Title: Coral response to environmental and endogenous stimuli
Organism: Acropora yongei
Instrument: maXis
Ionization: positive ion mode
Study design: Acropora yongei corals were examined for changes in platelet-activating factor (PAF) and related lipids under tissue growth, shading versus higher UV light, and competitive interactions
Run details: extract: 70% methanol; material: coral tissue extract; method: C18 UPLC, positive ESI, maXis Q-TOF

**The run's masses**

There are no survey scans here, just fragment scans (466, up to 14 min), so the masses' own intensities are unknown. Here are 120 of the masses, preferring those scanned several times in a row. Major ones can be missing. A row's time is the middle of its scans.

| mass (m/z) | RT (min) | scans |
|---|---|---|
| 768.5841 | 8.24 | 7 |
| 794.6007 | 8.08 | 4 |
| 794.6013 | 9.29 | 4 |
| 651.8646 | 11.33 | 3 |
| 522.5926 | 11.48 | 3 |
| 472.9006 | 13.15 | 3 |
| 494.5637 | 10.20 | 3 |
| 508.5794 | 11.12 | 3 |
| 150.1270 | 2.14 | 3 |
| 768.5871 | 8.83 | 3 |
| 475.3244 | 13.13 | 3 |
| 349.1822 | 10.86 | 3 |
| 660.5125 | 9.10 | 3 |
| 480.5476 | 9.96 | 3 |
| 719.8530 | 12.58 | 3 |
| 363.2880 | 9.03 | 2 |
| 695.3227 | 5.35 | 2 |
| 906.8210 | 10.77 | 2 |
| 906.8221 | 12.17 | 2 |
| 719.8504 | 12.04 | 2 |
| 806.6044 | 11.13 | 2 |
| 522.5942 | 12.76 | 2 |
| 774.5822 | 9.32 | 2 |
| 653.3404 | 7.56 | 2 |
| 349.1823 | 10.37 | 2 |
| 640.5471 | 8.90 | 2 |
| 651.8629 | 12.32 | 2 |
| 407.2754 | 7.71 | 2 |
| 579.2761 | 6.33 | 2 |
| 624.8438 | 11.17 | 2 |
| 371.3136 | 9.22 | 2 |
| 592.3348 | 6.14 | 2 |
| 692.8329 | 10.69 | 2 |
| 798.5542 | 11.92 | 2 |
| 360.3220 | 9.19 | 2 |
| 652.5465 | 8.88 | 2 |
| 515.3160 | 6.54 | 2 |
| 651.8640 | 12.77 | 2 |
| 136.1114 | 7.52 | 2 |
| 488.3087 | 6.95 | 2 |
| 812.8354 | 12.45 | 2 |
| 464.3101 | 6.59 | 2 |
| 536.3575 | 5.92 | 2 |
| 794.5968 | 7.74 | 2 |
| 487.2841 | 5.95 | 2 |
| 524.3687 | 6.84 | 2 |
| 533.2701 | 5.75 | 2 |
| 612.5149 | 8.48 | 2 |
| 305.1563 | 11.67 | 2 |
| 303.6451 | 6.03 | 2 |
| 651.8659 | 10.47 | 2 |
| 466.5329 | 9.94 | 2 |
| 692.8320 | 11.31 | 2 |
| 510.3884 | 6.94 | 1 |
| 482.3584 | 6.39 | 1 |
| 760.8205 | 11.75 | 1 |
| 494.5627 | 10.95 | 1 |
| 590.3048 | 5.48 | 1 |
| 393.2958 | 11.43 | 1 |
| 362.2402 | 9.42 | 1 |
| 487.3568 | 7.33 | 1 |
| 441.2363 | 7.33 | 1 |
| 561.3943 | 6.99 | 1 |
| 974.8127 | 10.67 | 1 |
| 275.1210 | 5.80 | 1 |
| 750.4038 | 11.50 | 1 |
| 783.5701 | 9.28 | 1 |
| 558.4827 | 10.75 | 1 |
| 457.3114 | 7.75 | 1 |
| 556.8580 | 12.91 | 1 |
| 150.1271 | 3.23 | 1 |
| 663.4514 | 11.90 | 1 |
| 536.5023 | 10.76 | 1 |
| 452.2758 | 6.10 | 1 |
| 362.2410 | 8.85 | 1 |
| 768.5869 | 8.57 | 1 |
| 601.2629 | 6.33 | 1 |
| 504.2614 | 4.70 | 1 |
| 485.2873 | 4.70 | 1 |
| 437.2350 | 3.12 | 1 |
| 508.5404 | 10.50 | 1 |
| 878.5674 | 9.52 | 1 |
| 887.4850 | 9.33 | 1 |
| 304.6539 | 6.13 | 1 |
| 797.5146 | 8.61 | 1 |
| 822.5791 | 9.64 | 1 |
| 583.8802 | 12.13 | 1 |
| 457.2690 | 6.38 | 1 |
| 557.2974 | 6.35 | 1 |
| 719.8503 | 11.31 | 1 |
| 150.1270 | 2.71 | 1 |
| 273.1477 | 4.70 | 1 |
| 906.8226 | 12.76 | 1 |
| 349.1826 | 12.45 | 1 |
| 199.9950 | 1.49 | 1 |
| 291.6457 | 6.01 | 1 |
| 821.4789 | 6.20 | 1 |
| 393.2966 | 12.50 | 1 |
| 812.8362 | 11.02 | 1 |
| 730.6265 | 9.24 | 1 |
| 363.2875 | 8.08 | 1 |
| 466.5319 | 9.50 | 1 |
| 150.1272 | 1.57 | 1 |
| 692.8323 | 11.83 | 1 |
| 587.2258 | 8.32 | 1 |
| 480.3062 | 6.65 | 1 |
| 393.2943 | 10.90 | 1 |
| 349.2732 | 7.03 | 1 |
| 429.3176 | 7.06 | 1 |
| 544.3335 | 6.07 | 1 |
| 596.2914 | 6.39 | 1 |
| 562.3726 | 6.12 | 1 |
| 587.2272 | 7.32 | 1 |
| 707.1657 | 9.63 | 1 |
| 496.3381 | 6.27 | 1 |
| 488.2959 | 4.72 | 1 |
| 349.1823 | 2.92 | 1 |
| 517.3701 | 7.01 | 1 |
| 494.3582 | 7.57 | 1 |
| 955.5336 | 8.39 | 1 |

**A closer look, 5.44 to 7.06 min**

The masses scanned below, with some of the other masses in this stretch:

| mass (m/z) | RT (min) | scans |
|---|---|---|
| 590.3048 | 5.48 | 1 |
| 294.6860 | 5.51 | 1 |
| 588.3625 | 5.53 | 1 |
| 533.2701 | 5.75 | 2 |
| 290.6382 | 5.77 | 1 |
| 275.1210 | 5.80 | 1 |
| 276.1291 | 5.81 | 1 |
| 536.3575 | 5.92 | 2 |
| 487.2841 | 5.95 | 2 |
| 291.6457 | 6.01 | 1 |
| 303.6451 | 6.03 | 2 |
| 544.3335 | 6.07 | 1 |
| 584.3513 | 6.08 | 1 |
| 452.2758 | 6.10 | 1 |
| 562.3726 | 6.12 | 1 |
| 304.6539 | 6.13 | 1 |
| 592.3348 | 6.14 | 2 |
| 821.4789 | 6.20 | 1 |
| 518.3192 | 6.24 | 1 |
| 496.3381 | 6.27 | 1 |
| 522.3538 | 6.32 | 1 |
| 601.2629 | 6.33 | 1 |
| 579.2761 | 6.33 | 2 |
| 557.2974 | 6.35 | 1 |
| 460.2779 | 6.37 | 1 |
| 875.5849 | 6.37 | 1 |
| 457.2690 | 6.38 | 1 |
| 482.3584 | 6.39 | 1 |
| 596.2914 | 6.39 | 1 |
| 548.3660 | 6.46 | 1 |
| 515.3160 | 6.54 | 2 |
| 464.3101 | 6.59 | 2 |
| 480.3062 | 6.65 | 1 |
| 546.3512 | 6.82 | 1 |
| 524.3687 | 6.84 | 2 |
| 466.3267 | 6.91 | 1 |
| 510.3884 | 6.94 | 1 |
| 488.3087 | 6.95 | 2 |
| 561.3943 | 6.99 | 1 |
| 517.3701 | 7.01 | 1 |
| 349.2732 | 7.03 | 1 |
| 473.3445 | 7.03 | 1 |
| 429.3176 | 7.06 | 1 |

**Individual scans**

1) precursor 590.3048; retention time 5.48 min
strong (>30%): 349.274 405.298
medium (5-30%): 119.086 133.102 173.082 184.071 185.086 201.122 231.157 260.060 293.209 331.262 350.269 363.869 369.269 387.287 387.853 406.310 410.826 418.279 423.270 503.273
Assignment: Likely the lipid PS 22:3 (C28H48NO10P, [M+H]+). A better scan would help confirm this.
Peaks:
m/z 119.086 C9H11+
m/z 133.102 C10H13+
m/z 173.082 C8H13O4+
m/z 184.071 C5H15NO4P+
m/z 231.157 C12H23O4+
m/z 293.209 C18H29O3+
m/z 331.262 C22H35O2+
m/z 349.274 C22H37O3+
m/z 350.269 C21H36NO3+
m/z 387.287 C25H39O3+
m/z 405.298 C25H41O4+
m/z 406.310 C21H45NO4P+
m/z 418.279 C21H40NO7+
m/z 503.273 C25H44O8P+

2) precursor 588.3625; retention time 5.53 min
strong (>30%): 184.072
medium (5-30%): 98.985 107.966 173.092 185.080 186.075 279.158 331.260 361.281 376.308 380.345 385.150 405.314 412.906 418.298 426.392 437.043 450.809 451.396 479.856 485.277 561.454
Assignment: A weak lead: PC 22:3, C30H54NO8P, [M+H]+. A better scan would help confirm this.
Peaks:
m/z 98.985 H4O4P+
m/z 184.072 C5H15NO4P+
m/z 185.080 C9H13O4+
m/z 279.158 C16H23O4+
m/z 331.260 C22H35O2+
m/z 376.308 C20H42NO5+
m/z 418.298 C25H40NO4+
m/z 426.392 C26H52NO3+
m/z 485.277 C29H42O4P+

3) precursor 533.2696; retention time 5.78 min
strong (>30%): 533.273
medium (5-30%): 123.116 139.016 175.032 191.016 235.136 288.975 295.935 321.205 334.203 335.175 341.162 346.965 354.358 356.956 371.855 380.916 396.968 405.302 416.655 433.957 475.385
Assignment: Tentative composition C27H42NaO9+. Another ion of the same compound would help confirm this.

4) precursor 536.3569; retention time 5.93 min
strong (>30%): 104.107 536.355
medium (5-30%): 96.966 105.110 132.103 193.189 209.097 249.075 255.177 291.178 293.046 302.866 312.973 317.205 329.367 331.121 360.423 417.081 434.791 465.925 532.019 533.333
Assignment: Tentative composition C30H50NO7+. A better scan would help confirm this.

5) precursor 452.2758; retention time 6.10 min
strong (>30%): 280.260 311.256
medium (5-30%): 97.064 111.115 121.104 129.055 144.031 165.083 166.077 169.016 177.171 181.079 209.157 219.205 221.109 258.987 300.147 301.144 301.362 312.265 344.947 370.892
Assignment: A weak lead: LPE 16:1, C21H42NO7P, [M+H]+.
Peaks:
m/z 97.064 C6H9O+
m/z 111.115 C8H15+
m/z 129.055 C6H9O3+
m/z 144.031 C5H6NO4+
m/z 280.260 C18H34NO+
m/z 301.144 C11H26O7P+
m/z 311.256 C19H35O3+

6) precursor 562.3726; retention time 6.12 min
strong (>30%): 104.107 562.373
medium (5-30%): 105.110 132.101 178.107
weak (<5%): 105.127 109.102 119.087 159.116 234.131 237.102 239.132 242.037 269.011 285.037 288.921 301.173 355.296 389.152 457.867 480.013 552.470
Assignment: [M+H]+ of C32H51NO7; a weak lead is LDGCC 22:6, CCC=CCC=CCC=CCC=CCC=CCC=CCCC(=O)OCC(O)COC(OCC[N+](C)(C)C)C(=O)[O-] or something close to it. A better scan would help confirm this.
Peaks:
m/z 104.107 C5H14NO+
m/z 109.102 C8H13+
m/z 119.087 C9H11+
m/z 132.101 C6H14NO2+
m/z 159.116 C12H15+
m/z 178.107 C7H16NO4+
m/z 355.296 C25H39O+
m/z 562.373 C32H52NO7+ (precursor)

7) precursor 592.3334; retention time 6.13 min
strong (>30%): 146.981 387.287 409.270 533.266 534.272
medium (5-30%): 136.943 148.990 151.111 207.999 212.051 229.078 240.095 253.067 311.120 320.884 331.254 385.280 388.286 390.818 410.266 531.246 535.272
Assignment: A weak lead: LPC 22:5, C30H52NO7P, [M+Na]+. A better scan would help confirm this.
Peaks:
m/z 146.981 C2H5NaO4P+
m/z 151.111 C10H15O+
m/z 533.266 C27H43NaO7P+

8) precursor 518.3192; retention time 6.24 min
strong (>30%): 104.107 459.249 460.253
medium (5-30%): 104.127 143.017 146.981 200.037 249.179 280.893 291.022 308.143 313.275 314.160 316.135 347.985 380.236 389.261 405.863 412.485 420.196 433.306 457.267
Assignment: A weak lead: LPC 16:0, C24H50NO7P, [M+Na]+.
Peaks:
m/z 104.107 C5H14NO+
m/z 146.981 C2H5NaO4P+
m/z 313.275 C19H37O3+
m/z 457.267 C22H43NaO6P+
m/z 459.249 C21H41NaO7P+

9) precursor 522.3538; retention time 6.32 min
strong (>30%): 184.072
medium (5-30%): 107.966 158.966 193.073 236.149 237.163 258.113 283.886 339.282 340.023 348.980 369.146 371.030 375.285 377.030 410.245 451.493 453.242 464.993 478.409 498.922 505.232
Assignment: Tentative composition C26H53NO7P+.

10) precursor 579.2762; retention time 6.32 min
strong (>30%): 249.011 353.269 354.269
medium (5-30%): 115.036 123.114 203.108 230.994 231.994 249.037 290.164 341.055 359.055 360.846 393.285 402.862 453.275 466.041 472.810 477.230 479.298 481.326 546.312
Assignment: Tentative composition C28H45NaO9P+. Another ion of the same compound would help confirm this.
Peaks:
m/z 115.036 C3H8NaO3+
m/z 203.108 C13H15O2+
m/z 359.055 C14H16O9P+

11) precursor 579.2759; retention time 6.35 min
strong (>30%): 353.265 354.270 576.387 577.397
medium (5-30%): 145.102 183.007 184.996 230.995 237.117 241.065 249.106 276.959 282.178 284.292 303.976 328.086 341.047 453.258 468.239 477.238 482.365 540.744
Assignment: Tentative composition C28H45NaO9P+. Another ion of the same compound would help confirm this.
Peaks:
m/z 145.102 C11H13+
m/z 184.996 C5H7NaO4P+

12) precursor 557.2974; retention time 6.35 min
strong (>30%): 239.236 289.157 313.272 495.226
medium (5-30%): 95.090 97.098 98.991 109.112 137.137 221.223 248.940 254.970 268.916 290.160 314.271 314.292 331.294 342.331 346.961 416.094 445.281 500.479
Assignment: Composition C25H49O11S+; not identified further. A better scan would help confirm this.

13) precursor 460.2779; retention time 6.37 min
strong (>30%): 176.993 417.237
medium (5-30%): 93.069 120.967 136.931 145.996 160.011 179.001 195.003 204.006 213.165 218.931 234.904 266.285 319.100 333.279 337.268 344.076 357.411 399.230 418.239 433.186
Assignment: Likely the lipid LPE O-16:1 (C21H44NO6P, [M+Na]+).
Peaks:
m/z 120.967 C2H2O4P+
m/z 213.165 C16H21+
m/z 266.285 C18H36N+
m/z 337.268 C19H38NaO3+
m/z 399.230 C19H37NaO5P+
m/z 417.237 C19H39NaO6P+

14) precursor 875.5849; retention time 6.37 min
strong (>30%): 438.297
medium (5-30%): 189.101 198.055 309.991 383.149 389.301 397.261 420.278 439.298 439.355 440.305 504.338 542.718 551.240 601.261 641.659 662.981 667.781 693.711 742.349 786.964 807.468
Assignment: Comes out with scan 13, and together they fit one molecule, C21H44NO6P, as [M+Na]+ there and [2M+H]+ here. So this ion is probably C42H89N2O12P2+.
Peaks:
m/z 189.101 C11H13N2O+
m/z 198.055 C12H8NO2+
m/z 551.240 C21H45O12P2+

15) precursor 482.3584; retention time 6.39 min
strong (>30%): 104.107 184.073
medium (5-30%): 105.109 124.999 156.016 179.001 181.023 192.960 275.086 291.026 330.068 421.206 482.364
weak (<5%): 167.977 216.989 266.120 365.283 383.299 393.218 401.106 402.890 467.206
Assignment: Tentative composition C24H53NO6P+. Another ion of the same compound would help confirm this.
Peaks:
m/z 104.107 C5H14NO+
m/z 124.999 C2H6O4P+
m/z 184.073 C5H15NO4P+
m/z 365.283 C19H42O4P+
m/z 482.364 C24H53NO6P+ (precursor)

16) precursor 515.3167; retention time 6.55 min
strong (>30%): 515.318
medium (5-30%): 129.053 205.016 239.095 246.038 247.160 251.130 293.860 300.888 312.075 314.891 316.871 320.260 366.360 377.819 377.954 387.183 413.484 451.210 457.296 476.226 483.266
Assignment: Tentative composition C25H48NaO9+. Another ion of the same compound would help confirm this. Some main peaks are unassigned, so the spectrum may be mixed.

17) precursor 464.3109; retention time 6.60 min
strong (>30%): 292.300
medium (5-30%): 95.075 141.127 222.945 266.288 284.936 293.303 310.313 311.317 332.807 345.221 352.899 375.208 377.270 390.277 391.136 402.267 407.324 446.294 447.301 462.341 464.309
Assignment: A weak lead: LPE O-18:2, C23H46NO6P, [M+H]+.
Peaks:
m/z 141.127 C9H17O+
m/z 292.300 C20H38N+
m/z 310.313 C20H40NO+
m/z 345.221 C18H34O4P+
m/z 390.277 C20H41NO4P+
m/z 464.309 C23H47NO6P+ (precursor)

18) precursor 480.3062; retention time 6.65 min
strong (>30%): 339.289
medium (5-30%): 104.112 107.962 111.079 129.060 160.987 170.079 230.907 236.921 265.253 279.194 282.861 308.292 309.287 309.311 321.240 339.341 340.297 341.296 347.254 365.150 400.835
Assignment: Likely the lipid LPE 18:1 (C23H46NO7P, [M+H]+).
Peaks:
m/z 111.079 C7H11O+
m/z 265.253 C18H33O+
m/z 308.292 C20H38NO+
m/z 309.311 C21H41O+
m/z 321.240 C20H33O3+
m/z 339.289 C21H39O3+
m/z 347.254 C22H35O3+

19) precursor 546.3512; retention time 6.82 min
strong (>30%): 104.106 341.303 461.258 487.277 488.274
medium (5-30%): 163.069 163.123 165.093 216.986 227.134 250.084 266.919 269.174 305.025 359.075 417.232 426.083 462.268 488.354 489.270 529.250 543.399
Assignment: A weak lead: LPC 18:0 or its isomer PC O-18:0, C26H54NO7P, [M+Na]+.
Peaks:
m/z 104.106 C5H14NO+
m/z 341.303 C21H41O3+
m/z 487.277 C23H45NaO7P+
m/z 488.274 C22H44NNaO7P+

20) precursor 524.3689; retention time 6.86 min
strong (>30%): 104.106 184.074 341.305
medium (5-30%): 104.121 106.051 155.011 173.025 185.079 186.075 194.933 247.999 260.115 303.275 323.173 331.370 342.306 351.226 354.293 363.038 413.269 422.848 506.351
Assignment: Appears at about the same time as scan 19, and together they fit one molecule, C26H54NO7P, as [M+Na]+ there and [M+H]+ here. The ion is then C26H55NO7P+.
Peaks:
m/z 104.106 C5H14NO+
m/z 106.051 C3H8NO3+
m/z 186.075 C8H12NO4+
m/z 341.305 C21H41O3+
m/z 413.269 C19H42O7P+

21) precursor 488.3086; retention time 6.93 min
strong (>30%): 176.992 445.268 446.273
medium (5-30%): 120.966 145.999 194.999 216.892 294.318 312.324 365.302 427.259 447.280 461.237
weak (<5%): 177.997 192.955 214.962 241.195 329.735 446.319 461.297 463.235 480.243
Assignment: A weak lead: LPE O-18:1, C23H48NO6P, [M+Na]+.
Peaks:
m/z 176.992 C3H7NaO5P+
m/z 294.318 C20H40N+
m/z 312.324 C20H42NO+
m/z 365.302 C21H42NaO3+
m/z 427.259 C21H41NaO5P+
m/z 445.268 C21H43NaO6P+
m/z 447.280 C21H45NaO6P+
m/z 461.297 C22H47NaO6P+

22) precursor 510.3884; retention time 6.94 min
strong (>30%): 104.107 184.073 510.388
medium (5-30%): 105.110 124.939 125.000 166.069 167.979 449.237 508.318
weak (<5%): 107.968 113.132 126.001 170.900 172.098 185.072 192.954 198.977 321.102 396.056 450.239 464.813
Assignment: C26H57NO6P+; most likely C26H56NO6P as [M+H]+. No structure assigned.
Peaks:
m/z 104.107 C5H14NO+
m/z 125.000 C2H6O4P+
m/z 172.098 C8H14NO3+
m/z 184.073 C5H15NO4P+
m/z 510.388 C26H57NO6P+ (precursor)

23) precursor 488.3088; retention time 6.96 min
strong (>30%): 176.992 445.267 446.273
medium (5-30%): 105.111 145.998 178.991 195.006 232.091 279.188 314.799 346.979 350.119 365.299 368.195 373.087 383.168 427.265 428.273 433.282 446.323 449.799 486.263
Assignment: A weak lead: LPE O-18:1, C23H48NO6P, [M+Na]+.
Peaks:
m/z 145.998 C2H6NNaO3P+
m/z 176.992 C3H7NaO5P+
m/z 365.299 C21H42NaO3+
m/z 445.267 C21H43NaO6P+

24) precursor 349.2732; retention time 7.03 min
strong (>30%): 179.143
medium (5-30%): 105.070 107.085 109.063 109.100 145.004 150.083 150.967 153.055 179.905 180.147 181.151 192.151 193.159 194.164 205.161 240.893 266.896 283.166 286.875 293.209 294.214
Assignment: Tentative composition C22H37O3+.
Peaks:
m/z 105.070 C8H9+
m/z 107.085 C8H11+
m/z 109.100 C8H13+
m/z 153.055 C8H9O3+
m/z 179.143 C12H19O+
m/z 193.159 C13H21O+
m/z 293.209 C18H29O3+
Ranked candidates:
tetradecyl 4-methoxybenzoate, CCCCCCCCCCCCCCOC(=O)c1ccc(OC)cc1 as [M+H]+ (0.06)
12,15-Epoxy-13,14-dimethyleicosa-10,12,14-trienoic acid, CCCCCc1oc(C=CCCCCCCCCC(=O)O)c(C)c1C as [M+H]+ (0.06)
Amphidinin A, C=C(C)CC=CC1OC(C)(CC(=C)C(C)CC(O)CC(O)CO)CC1C as [M+H-H2O]+ (0.03)
something else (0.85)

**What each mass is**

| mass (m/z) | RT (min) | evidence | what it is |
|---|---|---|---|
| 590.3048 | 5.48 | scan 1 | likely PS 22:3, C28H48NO10P [M+H]+ |
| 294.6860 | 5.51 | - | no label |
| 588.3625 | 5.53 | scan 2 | tentatively PC 22:3, C30H54NO8P [M+H]+ |
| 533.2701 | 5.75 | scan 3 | tentatively C27H42NaO9+ |
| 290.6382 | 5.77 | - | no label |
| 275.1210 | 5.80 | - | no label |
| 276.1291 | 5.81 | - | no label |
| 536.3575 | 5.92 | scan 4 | tentatively C30H50NO7+ |
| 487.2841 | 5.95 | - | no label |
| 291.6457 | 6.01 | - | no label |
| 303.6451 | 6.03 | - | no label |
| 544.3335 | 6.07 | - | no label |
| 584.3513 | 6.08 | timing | probably [M+Na]+ of the molecule that gives 562.3726 (tentatively LDGCC 22:6 or an isomer) |
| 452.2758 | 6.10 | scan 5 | tentatively LPE 16:1, C21H42NO7P [M+H]+ |
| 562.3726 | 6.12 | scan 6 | tentatively LDGCC 22:6 or an isomer, C32H51NO7 [M+H]+ |
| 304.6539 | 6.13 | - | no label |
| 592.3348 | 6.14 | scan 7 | tentatively LPC 22:5, C30H52NO7P [M+Na]+ |
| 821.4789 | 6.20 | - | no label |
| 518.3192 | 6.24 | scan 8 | tentatively LPC 16:0, C24H50NO7P [M+Na]+ |
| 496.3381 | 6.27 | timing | probably [M+H]+ of the molecule that gives 518.3192 (tentatively LPC 16:0) |
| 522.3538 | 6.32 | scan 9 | tentatively C26H53NO7P+ |
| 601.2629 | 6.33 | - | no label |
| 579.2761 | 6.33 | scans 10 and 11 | tentatively C28H45NaO9P+ |
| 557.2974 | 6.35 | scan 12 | probably C25H49O11S+ |
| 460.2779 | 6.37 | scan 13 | likely LPE O-16:1, C21H44NO6P [M+Na]+ |
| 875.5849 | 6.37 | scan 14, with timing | probably [2M+H]+ of the molecule that gives 460.2779 (likely LPE O-16:1) |
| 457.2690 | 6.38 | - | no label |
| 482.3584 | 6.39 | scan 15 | tentatively C24H53NO6P+ |
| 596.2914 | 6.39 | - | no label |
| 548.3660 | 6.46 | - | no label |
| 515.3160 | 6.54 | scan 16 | tentatively C25H48NaO9+ (the spectrum may be mixed) |
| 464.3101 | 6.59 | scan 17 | tentatively LPE O-18:2, C23H46NO6P [M+H]+ |
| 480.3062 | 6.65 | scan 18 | likely LPE 18:1, C23H46NO7P [M+H]+ |
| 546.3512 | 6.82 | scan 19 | tentatively LPC 18:0 or its isomer PC O-18:0, C26H54NO7P [M+Na]+ |
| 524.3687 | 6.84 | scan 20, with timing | probably [M+H]+ of the molecule that gives 546.3512 (tentatively LPC 18:0 or its isomer PC O-18:0) |
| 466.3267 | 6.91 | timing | probably [M+H]+ of the molecule that gives 488.3087 (tentatively LPE O-18:1) |
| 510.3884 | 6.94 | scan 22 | probably C26H56NO6P [M+H]+ |
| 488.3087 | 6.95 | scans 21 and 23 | tentatively LPE O-18:1, C23H48NO6P [M+Na]+ |
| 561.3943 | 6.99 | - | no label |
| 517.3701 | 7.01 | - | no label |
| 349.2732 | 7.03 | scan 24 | tentatively C22H37O3+ |
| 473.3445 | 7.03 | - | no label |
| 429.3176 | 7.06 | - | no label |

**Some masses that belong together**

- At 6.12 min, 2 masses probably come from one molecule, tentatively LDGCC 22:6 or an isomer (C32H51NO7): 562.3726 [M+H]+ and 584.3513 [M+Na]+.
- At 6.24 min, 2 masses probably come from one molecule, tentatively LPC 16:0 (C24H50NO7P): 518.3192 [M+Na]+ and 496.3381 [M+H]+.
- At 6.37 min, 2 masses probably come from one molecule, likely LPE O-16:1 (C21H44NO6P): 460.2779 [M+Na]+ and 875.5849 [2M+H]+.
- At 6.82 min, 2 masses probably come from one molecule, tentatively LPC 18:0 or its isomer PC O-18:0 (C26H54NO7P): 546.3512 [M+Na]+ and 524.3687 [M+H]+.
- At 6.95 min, 2 masses probably come from one molecule, tentatively LPE O-18:1 (C23H48NO6P): 488.3087 [M+Na]+ and 466.3267 [M+H]+.